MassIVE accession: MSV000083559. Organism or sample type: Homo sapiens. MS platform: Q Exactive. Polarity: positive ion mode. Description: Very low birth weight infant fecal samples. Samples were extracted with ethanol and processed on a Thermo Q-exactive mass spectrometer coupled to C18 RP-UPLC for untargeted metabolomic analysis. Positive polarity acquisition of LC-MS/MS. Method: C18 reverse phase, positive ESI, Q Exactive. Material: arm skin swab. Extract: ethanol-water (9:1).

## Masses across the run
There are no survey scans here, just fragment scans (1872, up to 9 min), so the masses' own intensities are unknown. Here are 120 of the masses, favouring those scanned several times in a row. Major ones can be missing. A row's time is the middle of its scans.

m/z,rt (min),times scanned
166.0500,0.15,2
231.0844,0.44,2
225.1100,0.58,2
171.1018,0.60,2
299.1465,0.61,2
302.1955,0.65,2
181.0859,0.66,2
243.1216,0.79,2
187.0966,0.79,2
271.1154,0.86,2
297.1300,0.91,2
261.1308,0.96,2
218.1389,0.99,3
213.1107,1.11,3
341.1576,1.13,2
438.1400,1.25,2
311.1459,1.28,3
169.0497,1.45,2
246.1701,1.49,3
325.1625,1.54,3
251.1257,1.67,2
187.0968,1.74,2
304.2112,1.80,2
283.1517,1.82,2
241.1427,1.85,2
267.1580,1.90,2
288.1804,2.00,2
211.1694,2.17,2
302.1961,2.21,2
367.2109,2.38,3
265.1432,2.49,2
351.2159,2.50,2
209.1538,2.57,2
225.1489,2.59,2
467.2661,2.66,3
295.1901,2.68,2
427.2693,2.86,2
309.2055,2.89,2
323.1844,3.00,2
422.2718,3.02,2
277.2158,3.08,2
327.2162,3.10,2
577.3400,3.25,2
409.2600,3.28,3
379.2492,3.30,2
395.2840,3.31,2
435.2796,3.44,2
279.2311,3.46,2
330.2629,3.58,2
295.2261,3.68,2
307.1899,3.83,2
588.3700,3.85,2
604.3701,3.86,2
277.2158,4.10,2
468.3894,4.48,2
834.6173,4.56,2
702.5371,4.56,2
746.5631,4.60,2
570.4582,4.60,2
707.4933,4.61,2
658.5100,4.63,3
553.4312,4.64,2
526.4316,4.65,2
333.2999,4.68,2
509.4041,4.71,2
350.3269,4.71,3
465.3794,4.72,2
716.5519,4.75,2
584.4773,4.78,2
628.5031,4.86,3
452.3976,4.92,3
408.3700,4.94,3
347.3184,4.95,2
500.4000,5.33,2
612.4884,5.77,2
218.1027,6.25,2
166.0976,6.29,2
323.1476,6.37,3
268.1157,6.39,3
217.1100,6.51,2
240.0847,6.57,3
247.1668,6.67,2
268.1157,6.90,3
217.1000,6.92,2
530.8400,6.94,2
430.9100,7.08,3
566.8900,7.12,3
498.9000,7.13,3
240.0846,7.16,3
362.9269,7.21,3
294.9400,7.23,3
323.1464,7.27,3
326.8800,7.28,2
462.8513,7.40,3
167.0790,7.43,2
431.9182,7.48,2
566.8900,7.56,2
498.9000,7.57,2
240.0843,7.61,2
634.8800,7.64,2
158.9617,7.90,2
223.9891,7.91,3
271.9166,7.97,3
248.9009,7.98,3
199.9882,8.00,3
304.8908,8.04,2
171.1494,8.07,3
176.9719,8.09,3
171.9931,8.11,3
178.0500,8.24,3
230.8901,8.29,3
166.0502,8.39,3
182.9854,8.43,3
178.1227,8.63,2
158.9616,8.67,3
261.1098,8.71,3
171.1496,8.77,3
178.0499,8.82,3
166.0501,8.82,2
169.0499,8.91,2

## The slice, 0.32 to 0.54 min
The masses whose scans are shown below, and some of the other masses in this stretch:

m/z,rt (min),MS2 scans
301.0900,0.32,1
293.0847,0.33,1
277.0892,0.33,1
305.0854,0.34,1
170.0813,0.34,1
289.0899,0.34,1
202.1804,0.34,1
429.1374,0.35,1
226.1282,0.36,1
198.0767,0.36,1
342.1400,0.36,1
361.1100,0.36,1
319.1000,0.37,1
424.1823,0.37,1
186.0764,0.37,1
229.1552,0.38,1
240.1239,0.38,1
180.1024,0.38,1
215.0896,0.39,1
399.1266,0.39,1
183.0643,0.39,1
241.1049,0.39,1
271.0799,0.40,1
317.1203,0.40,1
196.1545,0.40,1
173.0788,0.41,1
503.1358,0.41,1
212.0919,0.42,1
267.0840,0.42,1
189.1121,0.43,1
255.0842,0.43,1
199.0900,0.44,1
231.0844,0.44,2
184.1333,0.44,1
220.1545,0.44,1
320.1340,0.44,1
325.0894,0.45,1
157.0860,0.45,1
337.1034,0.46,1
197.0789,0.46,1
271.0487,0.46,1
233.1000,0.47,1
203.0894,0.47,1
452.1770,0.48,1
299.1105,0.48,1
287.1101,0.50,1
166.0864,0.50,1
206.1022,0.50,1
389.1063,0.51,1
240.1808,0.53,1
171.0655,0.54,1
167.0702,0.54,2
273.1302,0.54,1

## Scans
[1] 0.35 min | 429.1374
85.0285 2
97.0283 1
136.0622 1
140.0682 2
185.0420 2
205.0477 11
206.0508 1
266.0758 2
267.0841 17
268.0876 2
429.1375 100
Tentatively COc1cc(C(O)C(O)CO)cc(OC)c1OC1OC(CO)C(O)C(O)C1O or a related isomer (C17H26O11, [M+Na]+). Estimated probability 0.69. Class: Organooxygen compounds.
Peak assignments:
- 85.0285: C4H5O2+
- 97.0283: C5H5O2+
- 185.0420: C6H10NaO5+
- 205.0477: C9H10NaO4+
- 266.0758: C11H15NaO6+•
- 267.0841: C11H16NaO6+
- 429.1375: C17H26NaO11+ (precursor)

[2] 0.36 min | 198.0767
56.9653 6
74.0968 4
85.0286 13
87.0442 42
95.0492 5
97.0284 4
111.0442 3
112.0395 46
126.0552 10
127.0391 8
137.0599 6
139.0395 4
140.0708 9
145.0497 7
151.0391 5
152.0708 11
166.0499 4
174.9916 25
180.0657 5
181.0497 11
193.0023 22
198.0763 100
Likely calcium adduct ion: CaC3H16N3O4+. Estimated probability 0.56.

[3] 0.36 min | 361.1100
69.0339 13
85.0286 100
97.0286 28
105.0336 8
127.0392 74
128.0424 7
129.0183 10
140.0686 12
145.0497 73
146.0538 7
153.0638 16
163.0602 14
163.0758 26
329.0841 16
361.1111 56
Best ion formula, uncertain: C13H22NaO10+. Another ion of the same compound would help confirm this. Estimated probability 0.52.
Peak assignments:
- 69.0339: C4H5O+
- 85.0286: C4H5O2+
- 97.0286: C5H5O2+
- 105.0336: C7H5O+
- 127.0392: C6H7O3+
- 129.0183: C5H5O4+
- 145.0497: C6H9O4+
- 163.0602: C6H11O5+
- 163.0758: C10H11O2+
- 329.0841: C12H18NaO9+
- 361.1111: C13H22NaO10+ (precursor)

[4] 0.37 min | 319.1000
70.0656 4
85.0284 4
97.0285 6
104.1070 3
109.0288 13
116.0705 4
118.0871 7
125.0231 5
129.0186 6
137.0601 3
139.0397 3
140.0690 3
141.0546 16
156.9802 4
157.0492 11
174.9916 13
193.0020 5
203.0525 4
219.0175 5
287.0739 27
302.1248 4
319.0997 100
Losses from the precursor: CH4O to 287.0739. Fragments with one fitting formula: 139.0397 C7H7O3+, 118.0871 C5H12NO2+, 116.0705 C5H10NO2+, 104.1070 C5H14NO+, 85.0284 C4H5O2+, 70.0656 C4H8N+. Commonly read as 70.0656 (proline immonium), though other structures fit. Formula: undetermined. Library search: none.

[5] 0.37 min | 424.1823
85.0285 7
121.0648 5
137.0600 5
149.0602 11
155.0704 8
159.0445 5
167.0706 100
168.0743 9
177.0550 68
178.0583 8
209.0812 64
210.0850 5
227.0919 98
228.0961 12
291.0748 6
Elutes with scan 1, and the two masses fit one molecule, C17H26O11, as [M+Na]+ there and [M+NH4]+ here. So this ion is probably C17H30NO11+.
Candidates for C17H26O11 [M+NH4]+, with the chance of each:
- COc1cc(C(O)C(O)CO)cc(OC)c1OC1OC(CO)C(O)C(O)C1O (0.15)
- COc1cc(C(O)C(CO)OC2OC(CO)C(O)C(O)C2O)cc(OC)c1O (0.13)
- COc1cc(C(OC2OC(CO)C(O)C(O)C2O)C(O)CO)cc(OC)c1O (0.12)
- COc1cc(C(O)C(O)COC2OC(CO)C(O)C(O)C2O)cc(OC)c1O (0.03)
- none of these (0.57)
Peak assignments:
- 85.0285: C4H5O2+
- 121.0648: C8H9O+
- 137.0600: C8H9O2+
- 149.0602: C9H9O2+
- 155.0704: C8H11O3+
- 159.0445: C10H7O2+
- 167.0706: C9H11O3+
- 177.0550: C10H9O3+
- 209.0812: C11H13O4+
- 227.0919: C11H15O5+

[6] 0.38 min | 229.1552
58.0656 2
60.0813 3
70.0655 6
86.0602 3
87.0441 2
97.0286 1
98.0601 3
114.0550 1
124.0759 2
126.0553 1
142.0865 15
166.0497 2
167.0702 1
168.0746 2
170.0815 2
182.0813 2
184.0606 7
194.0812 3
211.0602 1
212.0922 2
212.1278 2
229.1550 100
Ion C11H21N2O3+, likely [M+H]+ of C11H20N2O3; structure open. This scan alone may not settle the call. Estimated probability 0.76.
Peak assignments:
- 58.0656: C3H8N+
- 60.0813: C3H10N+
- 70.0655: C4H8N+
- 86.0602: C4H8NO+
- 87.0441: C4H7O2+
- 97.0286: C5H5O2+
- 98.0601: C5H8NO+
- 114.0550: C5H8NO2+
- 124.0759: C7H10NO+
- 126.0553: C6H8NO2+
- 142.0865: C7H12NO2+
- 170.0815: C8H12NO3+
- 212.1278: C11H18NO3+
- 229.1550: C11H21N2O3+ (precursor)

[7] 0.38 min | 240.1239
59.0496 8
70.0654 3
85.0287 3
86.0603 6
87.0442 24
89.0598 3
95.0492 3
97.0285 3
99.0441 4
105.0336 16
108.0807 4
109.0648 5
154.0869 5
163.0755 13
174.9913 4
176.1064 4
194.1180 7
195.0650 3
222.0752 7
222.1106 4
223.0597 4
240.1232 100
Best ion formula, uncertain: C12H18NO4+. Estimated probability 0.79.
Peak assignments:
- 59.0496: C3H7O+
- 70.0654: C4H8N+
- 85.0287: C4H5O2+
- 86.0603: C4H8NO+
- 87.0442: C4H7O2+
- 89.0598: C4H9O2+
- 95.0492: C6H7O+
- 97.0285: C5H5O2+
- 99.0441: C5H7O2+
- 105.0336: C7H5O+
- 108.0807: C7H10N+
- 109.0648: C7H9O+
- 154.0869: C8H12NO2+
- 163.0755: C10H11O2+
- 176.1064: C11H14NO+
- 194.1180: C11H16NO2+
- 195.0650: C10H11O4+
- 240.1232: C12H18NO4+ (precursor)

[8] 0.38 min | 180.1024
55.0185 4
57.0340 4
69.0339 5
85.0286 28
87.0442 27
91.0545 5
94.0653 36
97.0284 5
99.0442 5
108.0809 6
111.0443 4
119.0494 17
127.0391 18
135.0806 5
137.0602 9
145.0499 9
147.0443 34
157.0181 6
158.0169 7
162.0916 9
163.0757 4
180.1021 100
Losses from the precursor: NH3 to 163.0757, H2O to 162.0916, CH3NO to 135.0806. Tentative formulas, best first: C10H14NO2+, score 0.79. The first would be C10H13NO2 as [M+H]+. Under C10H14NO2+: fragment formulas: 163.0757 C10H11O2+, 162.0916 C10H12NO+, 137.0602 C8H9O2+, 135.0806 C9H11O+, 119.0494 C8H7O+, 111.0443 C6H7O2+, 108.0809 C7H10N+, 99.0442 C5H7O2+, 97.0284 C5H5O2+, 94.0653 C6H8N+, 91.0545 C7H7+, 87.0442 C4H7O2+, 85.0286 C4H5O2+, 69.0339 C4H5O+, 57.0340 C3H5O+, 55.0185 C3H3O+. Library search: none.

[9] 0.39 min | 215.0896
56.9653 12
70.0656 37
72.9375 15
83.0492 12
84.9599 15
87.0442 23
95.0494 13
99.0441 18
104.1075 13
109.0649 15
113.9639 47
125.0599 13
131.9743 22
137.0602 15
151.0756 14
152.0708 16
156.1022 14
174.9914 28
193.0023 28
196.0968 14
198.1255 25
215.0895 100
Fragments with one fitting formula: 87.0442 C4H7O2+, 70.0656 C4H8N+. Commonly read as 70.0656 (proline immonium), though other structures fit. Formula: undetermined. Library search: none.

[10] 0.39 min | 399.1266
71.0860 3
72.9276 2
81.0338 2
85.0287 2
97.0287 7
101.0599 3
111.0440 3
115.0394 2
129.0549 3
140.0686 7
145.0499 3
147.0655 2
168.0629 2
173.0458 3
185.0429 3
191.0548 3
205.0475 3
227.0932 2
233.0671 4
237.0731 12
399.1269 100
Ion C16H24NaO10+, likely [M+Na]+ of C16H24O10; structure open. Estimated probability 0.80.
Peak assignments:
- 71.0860: C5H11+
- 81.0338: C5H5O+
- 85.0287: C4H5O2+
- 97.0287: C5H5O2+
- 101.0599: C5H9O2+
- 111.0440: C6H7O2+
- 115.0394: C5H7O3+
- 129.0549: C6H9O3+
- 145.0499: C6H9O4+
- 147.0655: C6H11O4+
- 173.0458: C7H9O5+
- 185.0429: C6H10NaO5+
- 191.0548: C7H11O6+
- 205.0475: C9H10NaO4+
- 227.0932: C11H15O5+
- 233.0671: C9H13O7+
- 237.0731: C10H14NaO5+
- 399.1269: C16H24NaO10+ (precursor)

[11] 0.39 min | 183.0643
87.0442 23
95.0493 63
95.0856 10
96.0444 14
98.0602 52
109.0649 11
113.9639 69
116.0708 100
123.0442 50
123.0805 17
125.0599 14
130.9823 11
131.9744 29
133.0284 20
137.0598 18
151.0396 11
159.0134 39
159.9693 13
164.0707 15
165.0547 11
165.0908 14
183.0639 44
The ion is C9H11O4+. This scan alone may not settle the call. Some main peaks are unassigned, so the spectrum may be mixed.

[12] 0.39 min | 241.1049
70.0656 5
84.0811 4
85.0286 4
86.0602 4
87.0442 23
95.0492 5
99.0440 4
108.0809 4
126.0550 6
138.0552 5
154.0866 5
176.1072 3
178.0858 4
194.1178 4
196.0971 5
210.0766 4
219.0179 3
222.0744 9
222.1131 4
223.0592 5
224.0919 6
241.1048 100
Fragments with one fitting formula: 108.0809 C7H10N+, 87.0442 C4H7O2+, 86.0602 C4H8NO+, 85.0286 C4H5O2+, 84.0811 C5H10N+, 70.0656 C4H8N+. Commonly read as 84.0811 (lysine or pipecolate immonium), 70.0656 (proline immonium), though other structures fit. Formula: undetermined. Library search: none.

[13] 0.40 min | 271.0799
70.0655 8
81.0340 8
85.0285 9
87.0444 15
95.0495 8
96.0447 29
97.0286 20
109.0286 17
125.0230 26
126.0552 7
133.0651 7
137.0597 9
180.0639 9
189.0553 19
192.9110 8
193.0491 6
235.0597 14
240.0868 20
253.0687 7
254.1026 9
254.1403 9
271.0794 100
Losses from the precursor: H2O to 253.0687, 2 H2O to 235.0597, C6H10O4 to 125.0230. Fragments with one fitting formula: 87.0444 C4H7O2+, 85.0285 C4H5O2+, 70.0655 C4H8N+. Commonly read as 70.0655 (proline immonium), though other structures fit. Formula: undetermined. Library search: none.

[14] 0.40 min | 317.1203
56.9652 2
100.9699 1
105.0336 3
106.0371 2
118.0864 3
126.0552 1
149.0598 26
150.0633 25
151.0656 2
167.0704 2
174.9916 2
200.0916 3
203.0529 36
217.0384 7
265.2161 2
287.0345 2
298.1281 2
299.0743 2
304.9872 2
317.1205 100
Ion C12H22NaO8+, likely [M+Na]+ of C12H22O8; structure open. Estimated probability 0.87.
Peak assignments:
- 105.0336: C7H5O+
- 149.0598: C9H9O2+
- 167.0704: C9H11O3+
- 203.0529: C6H12NaO6+
- 317.1205: C12H22NaO8+ (precursor)

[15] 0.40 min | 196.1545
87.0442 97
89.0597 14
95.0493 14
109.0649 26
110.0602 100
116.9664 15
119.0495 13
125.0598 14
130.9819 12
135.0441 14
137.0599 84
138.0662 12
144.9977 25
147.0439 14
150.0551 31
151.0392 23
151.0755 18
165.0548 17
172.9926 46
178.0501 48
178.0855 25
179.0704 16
The ion is C8H22NO4+. This scan alone may not settle the call. Some main peaks are unassigned, so the spectrum may be mixed.

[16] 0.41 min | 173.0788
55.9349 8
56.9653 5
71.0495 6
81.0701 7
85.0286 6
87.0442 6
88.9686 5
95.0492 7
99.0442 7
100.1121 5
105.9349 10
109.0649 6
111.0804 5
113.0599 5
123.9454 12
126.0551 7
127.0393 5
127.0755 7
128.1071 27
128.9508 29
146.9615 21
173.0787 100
Best ion formula, uncertain: C6H14NaO4+. This scan alone may not settle the call. Some main peaks are unassigned, so the spectrum may be mixed.

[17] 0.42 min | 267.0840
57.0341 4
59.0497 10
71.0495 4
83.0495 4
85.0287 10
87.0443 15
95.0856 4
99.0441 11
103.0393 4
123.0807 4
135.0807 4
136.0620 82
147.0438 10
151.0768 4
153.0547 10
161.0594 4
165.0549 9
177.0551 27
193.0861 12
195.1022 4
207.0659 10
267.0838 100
Best ion formula, uncertain: C11H16NaO6+. Estimated probability 0.59.
Peak assignments:
- 57.0341: C3H5O+
- 59.0497: C3H7O+
- 71.0495: C4H7O+
- 83.0495: C5H7O+
- 85.0287: C4H5O2+
- 87.0443: C4H7O2+
- 95.0856: C7H11+
- 99.0441: C5H7O2+
- 103.0393: C4H7O3+
- 135.0807: C9H11O+
- 147.0438: C9H7O2+
- 151.0768: C9H11O2+
- 153.0547: C8H9O3+
- 161.0594: C10H9O2+
- 165.0549: C9H9O3+
- 177.0551: C10H9O3+
- 193.0861: C11H13O3+
- 207.0659: C11H11O4+
- 267.0838: C11H16NaO6+ (precursor)

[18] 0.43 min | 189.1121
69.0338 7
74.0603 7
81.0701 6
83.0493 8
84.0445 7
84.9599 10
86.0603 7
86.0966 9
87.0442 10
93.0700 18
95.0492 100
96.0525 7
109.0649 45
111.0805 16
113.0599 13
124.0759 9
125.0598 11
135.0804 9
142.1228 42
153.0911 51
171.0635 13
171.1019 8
Ion C9H17O4+, likely [M+H]+ of C9H16O4; structure open. Estimated probability 0.81.
Peak assignments:
- 69.0338: C4H5O+
- 81.0701: C6H9+
- 83.0493: C5H7O+
- 87.0442: C4H7O2+
- 93.0700: C7H9+
- 95.0492: C6H7O+
- 109.0649: C7H9O+
- 111.0805: C7H11O+
- 113.0599: C6H9O2+
- 125.0598: C7H9O2+
- 135.0804: C9H11O+
- 153.0911: C9H13O2+
- 171.1019: C9H15O3+

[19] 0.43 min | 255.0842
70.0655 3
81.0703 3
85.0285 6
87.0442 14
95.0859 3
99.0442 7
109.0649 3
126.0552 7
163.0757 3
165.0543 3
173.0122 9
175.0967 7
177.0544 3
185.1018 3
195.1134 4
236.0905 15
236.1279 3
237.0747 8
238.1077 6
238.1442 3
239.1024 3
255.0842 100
Losses from the precursor: H2O to 237.0747. Fragments with one fitting formula: 95.0859 C7H11+, 87.0442 C4H7O2+, 85.0285 C4H5O2+, 81.0703 C6H9+, 70.0655 C4H8N+. Commonly read as 70.0655 (proline immonium), though other structures fit. Formula: undetermined. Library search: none.

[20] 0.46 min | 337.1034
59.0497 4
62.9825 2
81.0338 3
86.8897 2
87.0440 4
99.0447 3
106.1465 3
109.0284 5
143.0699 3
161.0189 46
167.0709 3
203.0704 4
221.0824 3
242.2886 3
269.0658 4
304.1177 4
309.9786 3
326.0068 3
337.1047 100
Best ion formula, uncertain: C18H18NaO5+. This scan alone may not settle the call.

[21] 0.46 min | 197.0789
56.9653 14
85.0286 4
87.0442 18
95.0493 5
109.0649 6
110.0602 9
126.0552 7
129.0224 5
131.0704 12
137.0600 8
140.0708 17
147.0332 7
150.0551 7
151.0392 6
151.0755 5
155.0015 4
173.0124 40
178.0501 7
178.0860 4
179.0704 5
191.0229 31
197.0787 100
Best ion formula, uncertain: C8H14NaO4+. This scan alone may not settle the call.

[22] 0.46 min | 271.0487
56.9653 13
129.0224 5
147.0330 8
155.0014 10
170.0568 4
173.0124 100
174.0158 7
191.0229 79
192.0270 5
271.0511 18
Likely metal adduct ion. Estimated probability 0.67.

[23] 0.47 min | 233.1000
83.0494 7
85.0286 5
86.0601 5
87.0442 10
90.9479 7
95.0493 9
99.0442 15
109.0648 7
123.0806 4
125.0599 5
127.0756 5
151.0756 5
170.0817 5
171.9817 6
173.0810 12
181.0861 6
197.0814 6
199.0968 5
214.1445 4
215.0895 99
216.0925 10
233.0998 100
Best ion formula, uncertain: C8H18NaO6+. Estimated probability 0.56.
Peak assignments:
- 83.0494: C5H7O+
- 85.0286: C4H5O2+
- 87.0442: C4H7O2+
- 95.0493: C6H7O+
- 99.0442: C5H7O2+
- 109.0648: C7H9O+
- 125.0599: C7H9O2+
- 127.0756: C7H11O2+
- 173.0810: C8H13O4+
- 215.0895: C8H16NaO5+
- 233.0998: C8H18NaO6+ (precursor)

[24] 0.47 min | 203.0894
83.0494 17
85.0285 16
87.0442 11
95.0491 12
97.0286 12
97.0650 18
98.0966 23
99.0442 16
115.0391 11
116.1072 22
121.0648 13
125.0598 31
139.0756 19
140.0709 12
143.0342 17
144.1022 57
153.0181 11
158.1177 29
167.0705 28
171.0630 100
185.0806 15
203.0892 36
The ion is C7H16NaO5+. This scan alone may not settle the call.

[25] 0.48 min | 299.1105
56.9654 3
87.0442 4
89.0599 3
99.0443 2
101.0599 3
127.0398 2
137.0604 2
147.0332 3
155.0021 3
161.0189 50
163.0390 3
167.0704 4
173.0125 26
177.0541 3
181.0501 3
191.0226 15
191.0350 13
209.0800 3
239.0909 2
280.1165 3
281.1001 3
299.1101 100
Best ion formula, uncertain: C12H20NaO7+. Another ion of the same compound would help confirm this.

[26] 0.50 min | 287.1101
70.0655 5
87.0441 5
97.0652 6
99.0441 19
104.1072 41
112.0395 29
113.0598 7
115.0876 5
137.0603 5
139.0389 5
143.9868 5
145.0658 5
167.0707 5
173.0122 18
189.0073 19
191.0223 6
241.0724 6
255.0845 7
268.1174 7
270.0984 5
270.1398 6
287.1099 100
Losses from the precursor: CH4O to 255.0845. Fragments with one fitting formula: 112.0395 C5H6NO2+, 104.1072 C5H14NO+, 87.0441 C4H7O2+, 70.0655 C4H8N+. Commonly read as 104.1072 (choline), though other structures fit. Formula: undetermined. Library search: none.

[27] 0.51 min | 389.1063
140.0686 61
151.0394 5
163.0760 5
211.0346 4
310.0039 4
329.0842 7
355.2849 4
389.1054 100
Best ion formula, uncertain: C14H22NaO11+. Another ion of the same compound would help confirm this.

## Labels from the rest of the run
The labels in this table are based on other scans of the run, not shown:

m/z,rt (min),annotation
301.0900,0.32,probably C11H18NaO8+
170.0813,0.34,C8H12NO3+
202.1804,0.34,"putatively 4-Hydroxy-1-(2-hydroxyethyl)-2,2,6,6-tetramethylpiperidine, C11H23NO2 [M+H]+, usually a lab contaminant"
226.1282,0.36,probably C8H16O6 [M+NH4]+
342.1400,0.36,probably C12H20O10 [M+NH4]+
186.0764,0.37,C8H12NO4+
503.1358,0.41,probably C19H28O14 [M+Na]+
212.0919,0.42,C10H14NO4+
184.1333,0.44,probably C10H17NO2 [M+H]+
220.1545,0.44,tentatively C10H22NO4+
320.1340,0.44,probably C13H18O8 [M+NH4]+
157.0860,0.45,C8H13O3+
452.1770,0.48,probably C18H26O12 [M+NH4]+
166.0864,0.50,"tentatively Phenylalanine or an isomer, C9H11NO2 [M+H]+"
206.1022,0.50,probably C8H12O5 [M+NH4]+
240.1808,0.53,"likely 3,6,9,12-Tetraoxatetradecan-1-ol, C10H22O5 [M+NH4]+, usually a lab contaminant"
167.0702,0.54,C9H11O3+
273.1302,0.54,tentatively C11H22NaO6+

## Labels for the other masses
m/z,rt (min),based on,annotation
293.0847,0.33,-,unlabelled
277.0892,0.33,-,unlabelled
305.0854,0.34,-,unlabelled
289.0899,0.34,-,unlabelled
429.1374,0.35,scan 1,"tentatively COc1cc(C(O)C(O)CO)cc(OC)c1OC1OC(CO)C(O)C(O)C1O or an isomer, C17H26O11 [M+Na]+"
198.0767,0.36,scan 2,probably a calcium adduct ion
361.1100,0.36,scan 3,tentatively C13H22NaO10+
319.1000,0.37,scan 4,unlabelled
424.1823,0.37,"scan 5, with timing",probably [M+NH4]+ of the molecule that gives 429.1374 (C17H26O11)
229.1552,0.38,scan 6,probably C11H20N2O3 [M+H]+
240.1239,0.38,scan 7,tentatively C12H18NO4+
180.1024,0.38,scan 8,unlabelled
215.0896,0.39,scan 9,unlabelled
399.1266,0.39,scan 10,probably C16H24O10 [M+Na]+
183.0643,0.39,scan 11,probably C9H11O4+ (the spectrum may be mixed)
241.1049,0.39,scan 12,unlabelled
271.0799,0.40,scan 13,unlabelled
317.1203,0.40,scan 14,probably C12H22O8 [M+Na]+
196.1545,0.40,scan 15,probably C8H22NO4+ (the spectrum may be mixed)
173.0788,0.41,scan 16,tentatively C6H14NaO4+ (the spectrum may be mixed)
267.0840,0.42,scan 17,tentatively C11H16NaO6+
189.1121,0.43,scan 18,probably C9H16O4 [M+H]+
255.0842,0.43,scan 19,unlabelled
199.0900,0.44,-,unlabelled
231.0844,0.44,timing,probably [M+Na]+ of the molecule that gives 226.1282 (C8H16O6)
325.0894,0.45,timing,probably [M+Na]+ of the molecule that gives 320.1340 (C13H18O8)
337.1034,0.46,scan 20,tentatively C18H18NaO5+
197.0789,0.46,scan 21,tentatively C8H14NaO4+
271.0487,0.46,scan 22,probably a metal adduct ion
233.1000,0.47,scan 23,tentatively C8H18NaO6+
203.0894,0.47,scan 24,probably C7H16NaO5+
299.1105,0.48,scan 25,tentatively C12H20NaO7+
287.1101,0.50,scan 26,unlabelled
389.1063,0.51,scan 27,tentatively C14H22NaO11+
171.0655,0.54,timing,probably [M+H-H2O]+ of the molecule that gives 206.1022 (C8H12O5)

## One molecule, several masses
- At 0.35 min, 2 masses probably come from one molecule, tentatively COc1cc(C(O)C(O)CO)cc(OC)c1OC1OC(CO)C(O)C(O)C1O or an isomer (C17H26O11): 429.1374 [M+Na]+ and 424.1823 [M+NH4]+.
- At 0.36 min, 2 masses probably come from one molecule, C8H16O6: 226.1282 [M+NH4]+ and 231.0844 [M+Na]+.
- At 0.44 min, 2 masses probably come from one molecule, C13H18O8: 320.1340 [M+NH4]+ and 325.0894 [M+Na]+.
- At 0.50 min, 2 masses probably come from one molecule, C8H12O5: 206.1022 [M+NH4]+ and 171.0655 [M+H-H2O]+.